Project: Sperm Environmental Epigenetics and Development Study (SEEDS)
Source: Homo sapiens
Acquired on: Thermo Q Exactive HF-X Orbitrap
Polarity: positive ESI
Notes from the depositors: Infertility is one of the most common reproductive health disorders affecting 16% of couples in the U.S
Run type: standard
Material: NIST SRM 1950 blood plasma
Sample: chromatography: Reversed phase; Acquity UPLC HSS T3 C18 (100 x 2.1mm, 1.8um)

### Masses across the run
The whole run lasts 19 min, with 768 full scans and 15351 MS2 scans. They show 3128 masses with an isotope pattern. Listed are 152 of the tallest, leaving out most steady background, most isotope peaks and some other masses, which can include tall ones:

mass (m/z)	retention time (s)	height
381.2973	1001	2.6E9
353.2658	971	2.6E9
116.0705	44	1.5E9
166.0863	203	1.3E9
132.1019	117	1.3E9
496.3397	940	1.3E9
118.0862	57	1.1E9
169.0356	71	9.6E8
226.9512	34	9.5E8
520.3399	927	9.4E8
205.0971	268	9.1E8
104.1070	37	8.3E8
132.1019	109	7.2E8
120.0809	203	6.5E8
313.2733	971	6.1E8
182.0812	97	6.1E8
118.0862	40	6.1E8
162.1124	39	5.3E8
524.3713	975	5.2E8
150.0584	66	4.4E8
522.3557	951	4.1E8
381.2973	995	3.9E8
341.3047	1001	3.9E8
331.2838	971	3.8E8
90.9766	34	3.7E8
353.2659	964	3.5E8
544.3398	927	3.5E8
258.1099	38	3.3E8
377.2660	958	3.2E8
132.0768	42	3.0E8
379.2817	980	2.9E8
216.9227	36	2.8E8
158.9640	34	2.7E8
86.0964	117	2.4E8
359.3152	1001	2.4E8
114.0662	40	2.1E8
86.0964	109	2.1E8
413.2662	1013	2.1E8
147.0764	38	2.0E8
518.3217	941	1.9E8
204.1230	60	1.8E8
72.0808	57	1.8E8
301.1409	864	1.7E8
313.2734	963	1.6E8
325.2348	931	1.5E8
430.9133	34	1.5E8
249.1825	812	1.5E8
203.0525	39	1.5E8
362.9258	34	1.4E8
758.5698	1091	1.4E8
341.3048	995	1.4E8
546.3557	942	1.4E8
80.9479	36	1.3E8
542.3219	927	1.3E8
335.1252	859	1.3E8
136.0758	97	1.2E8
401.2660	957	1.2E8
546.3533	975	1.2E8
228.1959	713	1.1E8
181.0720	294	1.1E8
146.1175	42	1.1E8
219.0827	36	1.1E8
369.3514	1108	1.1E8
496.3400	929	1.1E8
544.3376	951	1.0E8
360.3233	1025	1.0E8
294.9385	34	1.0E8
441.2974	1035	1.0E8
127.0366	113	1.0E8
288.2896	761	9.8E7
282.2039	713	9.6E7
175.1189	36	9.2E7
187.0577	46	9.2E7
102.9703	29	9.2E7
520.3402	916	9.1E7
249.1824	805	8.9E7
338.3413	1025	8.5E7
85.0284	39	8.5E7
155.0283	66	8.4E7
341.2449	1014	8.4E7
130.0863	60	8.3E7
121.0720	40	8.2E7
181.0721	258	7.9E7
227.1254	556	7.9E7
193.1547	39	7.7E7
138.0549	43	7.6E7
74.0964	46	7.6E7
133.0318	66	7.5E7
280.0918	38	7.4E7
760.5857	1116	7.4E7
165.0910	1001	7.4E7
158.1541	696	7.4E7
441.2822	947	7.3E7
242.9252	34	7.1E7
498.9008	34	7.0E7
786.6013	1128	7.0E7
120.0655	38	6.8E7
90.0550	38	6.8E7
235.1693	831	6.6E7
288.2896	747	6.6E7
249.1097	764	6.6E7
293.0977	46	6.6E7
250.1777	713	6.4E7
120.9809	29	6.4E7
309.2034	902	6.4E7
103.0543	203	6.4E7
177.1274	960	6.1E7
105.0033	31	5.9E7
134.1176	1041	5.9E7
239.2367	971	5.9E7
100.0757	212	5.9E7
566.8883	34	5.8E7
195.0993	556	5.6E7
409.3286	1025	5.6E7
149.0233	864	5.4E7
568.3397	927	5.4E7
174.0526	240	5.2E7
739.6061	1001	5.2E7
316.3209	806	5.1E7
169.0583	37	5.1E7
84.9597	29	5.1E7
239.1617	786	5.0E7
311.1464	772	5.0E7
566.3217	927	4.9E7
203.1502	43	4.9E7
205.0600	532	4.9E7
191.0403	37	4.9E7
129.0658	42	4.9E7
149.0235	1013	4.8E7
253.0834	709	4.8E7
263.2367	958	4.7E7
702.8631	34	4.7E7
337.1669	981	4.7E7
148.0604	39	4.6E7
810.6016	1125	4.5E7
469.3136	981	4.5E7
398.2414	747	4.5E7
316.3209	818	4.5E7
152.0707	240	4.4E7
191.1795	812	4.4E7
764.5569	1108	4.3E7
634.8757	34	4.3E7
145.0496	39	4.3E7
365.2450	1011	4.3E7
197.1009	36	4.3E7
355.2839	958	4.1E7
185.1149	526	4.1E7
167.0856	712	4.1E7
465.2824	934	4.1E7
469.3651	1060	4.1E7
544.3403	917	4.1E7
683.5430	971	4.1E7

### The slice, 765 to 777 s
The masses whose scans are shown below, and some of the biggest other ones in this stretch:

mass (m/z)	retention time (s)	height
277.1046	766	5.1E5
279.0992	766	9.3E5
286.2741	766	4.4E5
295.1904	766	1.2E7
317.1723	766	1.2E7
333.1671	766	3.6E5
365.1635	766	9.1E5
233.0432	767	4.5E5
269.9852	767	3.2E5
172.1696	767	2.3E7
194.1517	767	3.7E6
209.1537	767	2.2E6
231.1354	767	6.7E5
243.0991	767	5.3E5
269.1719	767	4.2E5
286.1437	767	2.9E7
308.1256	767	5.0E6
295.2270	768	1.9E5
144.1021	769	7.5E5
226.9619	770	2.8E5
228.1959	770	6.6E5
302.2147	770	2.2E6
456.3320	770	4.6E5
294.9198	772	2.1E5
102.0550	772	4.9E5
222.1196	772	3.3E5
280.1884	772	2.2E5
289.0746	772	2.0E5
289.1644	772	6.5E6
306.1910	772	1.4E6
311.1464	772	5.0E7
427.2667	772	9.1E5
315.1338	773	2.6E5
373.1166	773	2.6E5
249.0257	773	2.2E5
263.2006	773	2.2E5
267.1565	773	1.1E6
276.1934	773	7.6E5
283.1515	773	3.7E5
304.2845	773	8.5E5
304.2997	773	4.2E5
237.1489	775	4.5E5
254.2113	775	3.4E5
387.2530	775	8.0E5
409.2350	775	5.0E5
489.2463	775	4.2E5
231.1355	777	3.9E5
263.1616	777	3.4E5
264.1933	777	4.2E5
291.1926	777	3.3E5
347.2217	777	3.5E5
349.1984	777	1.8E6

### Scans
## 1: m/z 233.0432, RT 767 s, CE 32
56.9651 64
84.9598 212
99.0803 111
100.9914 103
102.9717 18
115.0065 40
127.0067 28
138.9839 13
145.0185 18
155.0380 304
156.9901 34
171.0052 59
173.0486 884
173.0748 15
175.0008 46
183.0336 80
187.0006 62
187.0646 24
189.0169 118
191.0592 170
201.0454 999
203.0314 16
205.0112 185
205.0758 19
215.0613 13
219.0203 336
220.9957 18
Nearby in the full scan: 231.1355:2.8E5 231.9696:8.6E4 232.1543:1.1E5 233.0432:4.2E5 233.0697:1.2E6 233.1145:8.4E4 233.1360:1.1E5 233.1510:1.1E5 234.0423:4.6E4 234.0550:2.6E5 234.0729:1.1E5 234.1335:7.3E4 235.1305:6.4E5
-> Not annotated. The spectrum may be mixed.

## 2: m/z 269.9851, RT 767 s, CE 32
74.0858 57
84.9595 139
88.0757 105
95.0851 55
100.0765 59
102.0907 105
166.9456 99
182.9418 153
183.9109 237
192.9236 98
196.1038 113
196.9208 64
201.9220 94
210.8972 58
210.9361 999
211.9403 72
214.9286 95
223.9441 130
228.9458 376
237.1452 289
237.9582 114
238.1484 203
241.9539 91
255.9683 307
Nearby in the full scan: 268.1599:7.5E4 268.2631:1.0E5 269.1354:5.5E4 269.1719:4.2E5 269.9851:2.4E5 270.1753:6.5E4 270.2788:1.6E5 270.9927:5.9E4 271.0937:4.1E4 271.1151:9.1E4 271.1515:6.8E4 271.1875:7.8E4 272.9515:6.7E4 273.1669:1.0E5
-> Reads as inorganic or metal-containing ion.

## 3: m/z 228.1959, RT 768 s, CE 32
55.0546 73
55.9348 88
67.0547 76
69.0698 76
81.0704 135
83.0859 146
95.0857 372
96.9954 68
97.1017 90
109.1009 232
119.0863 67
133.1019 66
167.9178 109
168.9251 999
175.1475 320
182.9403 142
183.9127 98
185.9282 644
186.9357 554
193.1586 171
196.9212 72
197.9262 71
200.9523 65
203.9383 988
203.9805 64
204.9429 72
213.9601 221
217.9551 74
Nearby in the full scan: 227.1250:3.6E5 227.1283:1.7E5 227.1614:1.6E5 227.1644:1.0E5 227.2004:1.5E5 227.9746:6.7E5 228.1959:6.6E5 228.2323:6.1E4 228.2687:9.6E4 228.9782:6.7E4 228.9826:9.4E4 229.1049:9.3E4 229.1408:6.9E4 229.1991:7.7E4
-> Ion formula probably C13H26NO2+. The call may need more than this one scan. Some main peaks are unassigned, so the spectrum may be mixed. The spectrum may be mixed.

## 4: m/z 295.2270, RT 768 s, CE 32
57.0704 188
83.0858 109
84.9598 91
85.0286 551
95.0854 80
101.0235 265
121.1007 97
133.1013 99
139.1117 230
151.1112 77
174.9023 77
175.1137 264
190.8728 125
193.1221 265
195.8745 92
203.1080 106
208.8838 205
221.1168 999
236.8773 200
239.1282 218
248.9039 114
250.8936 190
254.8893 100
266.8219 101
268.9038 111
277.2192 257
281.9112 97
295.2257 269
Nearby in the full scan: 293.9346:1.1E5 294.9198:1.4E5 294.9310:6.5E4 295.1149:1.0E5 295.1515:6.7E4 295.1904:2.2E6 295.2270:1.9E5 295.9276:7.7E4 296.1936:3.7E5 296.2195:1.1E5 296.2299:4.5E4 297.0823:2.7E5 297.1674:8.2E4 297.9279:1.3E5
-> Ion formula probably C18H31O3+. This scan alone may not settle the call. Some main peaks are unassigned, so the spectrum may be mixed. The spectrum may be mixed.

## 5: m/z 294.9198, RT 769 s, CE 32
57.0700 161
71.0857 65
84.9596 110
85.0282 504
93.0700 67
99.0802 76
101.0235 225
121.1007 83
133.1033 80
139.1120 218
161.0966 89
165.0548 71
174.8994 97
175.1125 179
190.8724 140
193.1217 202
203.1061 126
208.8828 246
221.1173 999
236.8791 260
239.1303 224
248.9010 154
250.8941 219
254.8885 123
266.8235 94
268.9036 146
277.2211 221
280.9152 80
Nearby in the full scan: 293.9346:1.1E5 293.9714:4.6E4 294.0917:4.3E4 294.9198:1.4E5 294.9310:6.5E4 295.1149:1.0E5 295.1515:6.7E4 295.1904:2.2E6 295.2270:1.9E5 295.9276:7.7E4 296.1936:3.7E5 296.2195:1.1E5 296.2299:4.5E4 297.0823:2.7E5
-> Reads as inorganic or metal-containing ion. This scan alone may not settle the call. The spectrum may be mixed.

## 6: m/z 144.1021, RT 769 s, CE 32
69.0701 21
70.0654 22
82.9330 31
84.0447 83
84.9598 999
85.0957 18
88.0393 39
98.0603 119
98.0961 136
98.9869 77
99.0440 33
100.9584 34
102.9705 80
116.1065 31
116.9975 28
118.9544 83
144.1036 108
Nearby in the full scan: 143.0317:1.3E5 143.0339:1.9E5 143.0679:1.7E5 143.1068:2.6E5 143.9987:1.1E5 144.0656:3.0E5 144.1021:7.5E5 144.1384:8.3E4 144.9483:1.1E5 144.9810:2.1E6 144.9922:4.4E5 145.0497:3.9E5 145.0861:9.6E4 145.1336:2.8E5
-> Losses from the precursor: CH2O2 to 98.0961, C2H6O to 98.0603. Fragments: 98.0961 C6H12N+, 98.0603 C5H8NO+, 84.0447 C4H6NO+. Composition C7H14NO2+; not identified further. Some main peaks are unassigned, so the spectrum may be mixed.

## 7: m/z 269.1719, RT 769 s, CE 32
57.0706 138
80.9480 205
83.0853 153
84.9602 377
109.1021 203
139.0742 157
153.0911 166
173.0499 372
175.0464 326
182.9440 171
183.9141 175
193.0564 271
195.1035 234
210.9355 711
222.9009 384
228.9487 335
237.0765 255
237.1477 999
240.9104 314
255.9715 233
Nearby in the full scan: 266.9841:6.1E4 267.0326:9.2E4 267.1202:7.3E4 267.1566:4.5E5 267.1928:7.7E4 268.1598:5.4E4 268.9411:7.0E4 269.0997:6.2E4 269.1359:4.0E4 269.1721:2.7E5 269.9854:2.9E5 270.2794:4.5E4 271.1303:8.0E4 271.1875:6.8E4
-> By mass alone: 83.0853 C6H11+.

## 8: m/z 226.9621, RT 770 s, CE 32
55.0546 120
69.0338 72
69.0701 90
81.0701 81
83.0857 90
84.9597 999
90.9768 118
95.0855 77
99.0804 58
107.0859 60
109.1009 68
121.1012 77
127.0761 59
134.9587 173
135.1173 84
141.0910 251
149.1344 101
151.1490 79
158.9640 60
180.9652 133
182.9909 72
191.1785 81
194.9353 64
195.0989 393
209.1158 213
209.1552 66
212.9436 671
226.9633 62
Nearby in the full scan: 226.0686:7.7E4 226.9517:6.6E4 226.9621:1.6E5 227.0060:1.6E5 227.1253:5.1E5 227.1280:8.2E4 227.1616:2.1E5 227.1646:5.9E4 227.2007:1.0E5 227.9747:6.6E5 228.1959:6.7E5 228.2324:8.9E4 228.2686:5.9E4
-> Unknown. The spectrum may be mixed.

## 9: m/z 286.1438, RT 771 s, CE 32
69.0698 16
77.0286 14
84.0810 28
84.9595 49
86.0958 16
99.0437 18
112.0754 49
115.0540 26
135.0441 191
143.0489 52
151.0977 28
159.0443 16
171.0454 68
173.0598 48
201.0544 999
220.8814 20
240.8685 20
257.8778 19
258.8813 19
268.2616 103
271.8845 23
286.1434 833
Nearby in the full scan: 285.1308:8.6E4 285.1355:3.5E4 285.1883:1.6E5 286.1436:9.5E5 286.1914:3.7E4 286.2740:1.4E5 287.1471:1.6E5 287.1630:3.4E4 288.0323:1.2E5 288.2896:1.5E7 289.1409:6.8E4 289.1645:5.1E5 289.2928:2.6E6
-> [M+H]+ of Piperine (C17H19NO3); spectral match. O=C(C=CC=Cc1ccc2c(c1)OCO2)N1CCCCC1. Compound class: Alkaloids and derivatives.

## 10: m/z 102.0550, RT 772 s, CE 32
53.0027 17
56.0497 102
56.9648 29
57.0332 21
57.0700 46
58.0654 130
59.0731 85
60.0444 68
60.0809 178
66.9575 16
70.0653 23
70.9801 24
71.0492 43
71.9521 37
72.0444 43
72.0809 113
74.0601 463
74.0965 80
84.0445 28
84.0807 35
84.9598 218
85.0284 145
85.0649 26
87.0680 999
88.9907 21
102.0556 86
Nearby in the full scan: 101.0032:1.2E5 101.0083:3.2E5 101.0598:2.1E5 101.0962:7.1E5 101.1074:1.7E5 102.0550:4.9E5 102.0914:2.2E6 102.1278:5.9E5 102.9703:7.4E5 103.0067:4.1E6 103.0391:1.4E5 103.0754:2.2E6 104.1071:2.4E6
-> Losses from the precursor: CO to 74.0601. Ion C4H8NO2+, likely [M+H]+ of C4H7NO2; structure open. The spectrum may be mixed.

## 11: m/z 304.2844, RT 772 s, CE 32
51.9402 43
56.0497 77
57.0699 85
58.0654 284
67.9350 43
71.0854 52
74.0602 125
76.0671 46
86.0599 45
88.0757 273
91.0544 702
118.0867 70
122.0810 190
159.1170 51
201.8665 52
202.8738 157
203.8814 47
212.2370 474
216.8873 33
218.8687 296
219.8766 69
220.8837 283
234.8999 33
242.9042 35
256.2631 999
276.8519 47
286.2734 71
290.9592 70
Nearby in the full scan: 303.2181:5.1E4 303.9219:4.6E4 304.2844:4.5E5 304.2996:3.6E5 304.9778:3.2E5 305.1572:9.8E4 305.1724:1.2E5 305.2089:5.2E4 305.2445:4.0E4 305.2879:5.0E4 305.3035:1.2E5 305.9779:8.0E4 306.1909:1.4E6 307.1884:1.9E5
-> Formula candidates: C17H38NO3+, score 0.94. If C17H38NO3+: peaks explained: 256.2631 C16H34NO+, 212.2370 C14H30N+, 91.0544 C7H7+, 58.0654 C3H8N+. The spectrum may be mixed.

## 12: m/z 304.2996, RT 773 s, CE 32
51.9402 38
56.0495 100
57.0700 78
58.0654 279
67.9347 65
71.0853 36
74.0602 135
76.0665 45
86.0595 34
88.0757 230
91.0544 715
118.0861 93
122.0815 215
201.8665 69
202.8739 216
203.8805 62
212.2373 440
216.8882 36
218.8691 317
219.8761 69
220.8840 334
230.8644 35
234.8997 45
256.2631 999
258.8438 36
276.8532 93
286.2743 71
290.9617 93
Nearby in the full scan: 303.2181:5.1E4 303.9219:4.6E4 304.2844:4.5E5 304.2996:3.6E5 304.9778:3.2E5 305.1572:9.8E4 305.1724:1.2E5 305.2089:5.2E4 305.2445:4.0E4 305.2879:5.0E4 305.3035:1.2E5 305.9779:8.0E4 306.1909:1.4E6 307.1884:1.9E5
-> Assigned ions: 212.2373 C14H30N+, 91.0544 C7H7+, 58.0654 C3H8N+. Ion formula probably C21H38N+. The spectrum may be mixed.

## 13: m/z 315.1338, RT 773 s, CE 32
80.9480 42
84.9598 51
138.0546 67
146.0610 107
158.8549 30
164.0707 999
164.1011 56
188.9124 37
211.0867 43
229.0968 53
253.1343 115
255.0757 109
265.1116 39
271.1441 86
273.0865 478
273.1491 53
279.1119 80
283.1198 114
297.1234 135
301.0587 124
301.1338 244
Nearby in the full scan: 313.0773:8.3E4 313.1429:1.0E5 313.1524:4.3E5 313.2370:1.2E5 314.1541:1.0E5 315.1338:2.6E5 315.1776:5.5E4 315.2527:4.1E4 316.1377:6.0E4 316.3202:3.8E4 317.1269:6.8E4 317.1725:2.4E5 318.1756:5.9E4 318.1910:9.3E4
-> Losses from the precursor: H2O to 297.1234, C3H6 to 273.0865. Ion C17H19N2O4+, likely [M+H]+ of C17H18N2O4; structure open.

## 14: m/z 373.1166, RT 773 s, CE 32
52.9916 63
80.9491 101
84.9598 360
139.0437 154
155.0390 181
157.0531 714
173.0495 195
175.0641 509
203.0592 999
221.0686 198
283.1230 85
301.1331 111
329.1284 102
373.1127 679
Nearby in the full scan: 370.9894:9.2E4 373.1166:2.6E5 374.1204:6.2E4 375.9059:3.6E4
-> Reads as calcium adduct ion (CaC15H25O8+).

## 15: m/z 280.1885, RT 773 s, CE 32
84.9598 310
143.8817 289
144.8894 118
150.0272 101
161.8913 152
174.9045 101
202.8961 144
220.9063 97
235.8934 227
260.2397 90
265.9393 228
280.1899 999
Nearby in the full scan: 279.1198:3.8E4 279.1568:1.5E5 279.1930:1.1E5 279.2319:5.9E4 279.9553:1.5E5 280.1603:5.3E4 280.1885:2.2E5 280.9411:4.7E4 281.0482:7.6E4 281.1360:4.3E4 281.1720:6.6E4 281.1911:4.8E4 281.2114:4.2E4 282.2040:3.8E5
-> Reads as inorganic or metal-containing ion.

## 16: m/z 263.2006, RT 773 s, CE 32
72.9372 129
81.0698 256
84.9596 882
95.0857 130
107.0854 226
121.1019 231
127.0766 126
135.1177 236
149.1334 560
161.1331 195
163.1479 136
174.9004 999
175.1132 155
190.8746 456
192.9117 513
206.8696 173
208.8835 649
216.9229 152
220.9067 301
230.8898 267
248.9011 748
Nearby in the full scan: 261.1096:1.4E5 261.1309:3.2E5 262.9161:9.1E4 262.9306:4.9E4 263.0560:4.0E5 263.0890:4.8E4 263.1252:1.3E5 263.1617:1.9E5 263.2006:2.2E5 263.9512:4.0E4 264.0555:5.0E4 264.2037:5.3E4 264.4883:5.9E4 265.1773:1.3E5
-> Ion formula probably C17H27O2+. Another ion of the same compound would help confirm this. Some main peaks are unassigned, so the spectrum may be mixed. The spectrum may be mixed.

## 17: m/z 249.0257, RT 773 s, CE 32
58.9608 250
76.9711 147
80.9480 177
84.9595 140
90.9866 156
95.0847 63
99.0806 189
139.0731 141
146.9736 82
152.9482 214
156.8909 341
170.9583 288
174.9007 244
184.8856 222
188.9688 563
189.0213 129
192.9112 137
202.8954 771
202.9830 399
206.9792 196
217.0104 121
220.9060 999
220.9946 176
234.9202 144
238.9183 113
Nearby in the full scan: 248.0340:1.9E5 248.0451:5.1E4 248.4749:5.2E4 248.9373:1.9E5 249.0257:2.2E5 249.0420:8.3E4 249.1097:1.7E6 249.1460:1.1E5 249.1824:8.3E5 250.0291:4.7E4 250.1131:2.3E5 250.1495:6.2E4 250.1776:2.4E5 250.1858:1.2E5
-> Reads as inorganic or metal-containing ion. The spectrum may be mixed.

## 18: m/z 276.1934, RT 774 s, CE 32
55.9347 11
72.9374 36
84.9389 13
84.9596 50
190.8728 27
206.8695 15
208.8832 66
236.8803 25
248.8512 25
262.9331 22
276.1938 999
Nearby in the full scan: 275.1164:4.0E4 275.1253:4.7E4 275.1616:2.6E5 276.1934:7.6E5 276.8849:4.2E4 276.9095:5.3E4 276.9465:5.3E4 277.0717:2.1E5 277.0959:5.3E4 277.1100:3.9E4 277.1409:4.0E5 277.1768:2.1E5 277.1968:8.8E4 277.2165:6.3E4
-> Reads as inorganic or metal-containing ion.

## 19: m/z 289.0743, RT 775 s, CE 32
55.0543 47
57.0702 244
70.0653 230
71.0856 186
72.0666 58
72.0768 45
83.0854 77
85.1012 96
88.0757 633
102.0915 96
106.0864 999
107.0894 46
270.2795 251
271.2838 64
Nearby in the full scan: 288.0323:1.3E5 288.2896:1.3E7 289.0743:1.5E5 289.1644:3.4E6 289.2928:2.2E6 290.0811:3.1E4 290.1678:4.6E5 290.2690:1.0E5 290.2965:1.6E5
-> By mass alone: 88.0757 C4H10NO+, 85.1012 C6H13+, 71.0856 C5H11+, 70.0653 C4H8N+, 57.0702 C4H9+. Formula candidates: C15H14ClN2O2+, score 0.45. The spectrum may be mixed.

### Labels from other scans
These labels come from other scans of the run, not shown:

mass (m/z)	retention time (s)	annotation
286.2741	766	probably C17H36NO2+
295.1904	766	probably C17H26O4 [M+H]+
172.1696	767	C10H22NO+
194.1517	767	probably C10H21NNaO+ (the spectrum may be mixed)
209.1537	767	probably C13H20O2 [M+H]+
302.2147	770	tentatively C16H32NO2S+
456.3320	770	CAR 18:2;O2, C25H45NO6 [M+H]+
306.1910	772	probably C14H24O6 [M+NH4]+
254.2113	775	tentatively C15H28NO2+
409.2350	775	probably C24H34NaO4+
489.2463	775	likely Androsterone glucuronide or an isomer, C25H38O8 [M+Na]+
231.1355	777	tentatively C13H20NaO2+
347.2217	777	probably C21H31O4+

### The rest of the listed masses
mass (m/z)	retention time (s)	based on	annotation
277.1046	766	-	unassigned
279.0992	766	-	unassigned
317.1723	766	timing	probably [M+Na]+ of the molecule that gives 295.1904 (C17H26O4)
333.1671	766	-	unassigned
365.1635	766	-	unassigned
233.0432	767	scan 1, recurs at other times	unassigned (perhaps background, or a peak's tail)
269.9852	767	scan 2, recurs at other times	probably an inorganic or metal-containing ion (perhaps background, or a peak's tail)
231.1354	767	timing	probably [M+Na]+ of the molecule that gives 209.1537 (C13H20O2)
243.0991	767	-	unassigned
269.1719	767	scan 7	unassigned
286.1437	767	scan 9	putatively Piperine, C17H19NO3 [M+H]+
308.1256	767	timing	probably [M+Na]+ of the molecule that gives 286.1437 (putatively Piperine)
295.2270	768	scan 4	tentatively C18H31O3+ (the spectrum may be mixed)
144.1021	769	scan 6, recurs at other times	probably C7H14NO2+ (the spectrum may be mixed) (perhaps background, or a peak's tail)
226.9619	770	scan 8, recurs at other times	unassigned (perhaps background, or a peak's tail)
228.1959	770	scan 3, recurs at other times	tentatively C13H26NO2+ (the spectrum may be mixed) (perhaps background, or a peak's tail)
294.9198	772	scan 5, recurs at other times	probably an inorganic or metal-containing ion (perhaps background, or a peak's tail)
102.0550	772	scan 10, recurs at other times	probably C4H7NO2 [M+H]+ (the spectrum may be mixed) (perhaps background, or a peak's tail)
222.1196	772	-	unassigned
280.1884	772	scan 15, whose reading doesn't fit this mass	unassigned
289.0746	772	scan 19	unassigned
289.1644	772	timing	probably [M+H]+ of the molecule that gives 306.1910 (C14H24O6)
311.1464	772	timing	probably [M+Na]+ of the molecule that gives 306.1910 (C14H24O6)
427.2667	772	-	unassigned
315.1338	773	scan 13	probably C17H18N2O4 [M+H]+
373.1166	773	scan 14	probably a calcium adduct ion
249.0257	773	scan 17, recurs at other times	probably an inorganic or metal-containing ion (perhaps background, or a peak's tail)
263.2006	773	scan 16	tentatively C17H27O2+ (the spectrum may be mixed)
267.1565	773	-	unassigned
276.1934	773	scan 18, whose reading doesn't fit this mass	unassigned
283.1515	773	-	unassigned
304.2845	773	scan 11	unassigned
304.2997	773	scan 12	tentatively C21H38N+ (the spectrum may be mixed)
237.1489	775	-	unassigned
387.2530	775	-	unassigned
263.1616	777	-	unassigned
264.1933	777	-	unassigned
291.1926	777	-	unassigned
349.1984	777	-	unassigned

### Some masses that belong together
- At 766 s, 2 masses probably come from one molecule, C17H26O4: 295.1904 [M+H]+ and 317.1723 [M+Na]+.
- At 767 s, 2 masses probably come from one molecule, putatively Piperine (C17H19NO3): 286.1437 [M+H]+ and 308.1256 [M+Na]+.
- At 767 s, 2 masses probably come from one molecule, C13H20O2: 209.1537 [M+H]+ and 231.1354 [M+Na]+.
- At 772 s, 3 masses probably come from one molecule, C14H24O6: 306.1910 [M+NH4]+, 289.1644 [M+H]+ and 311.1464 [M+Na]+.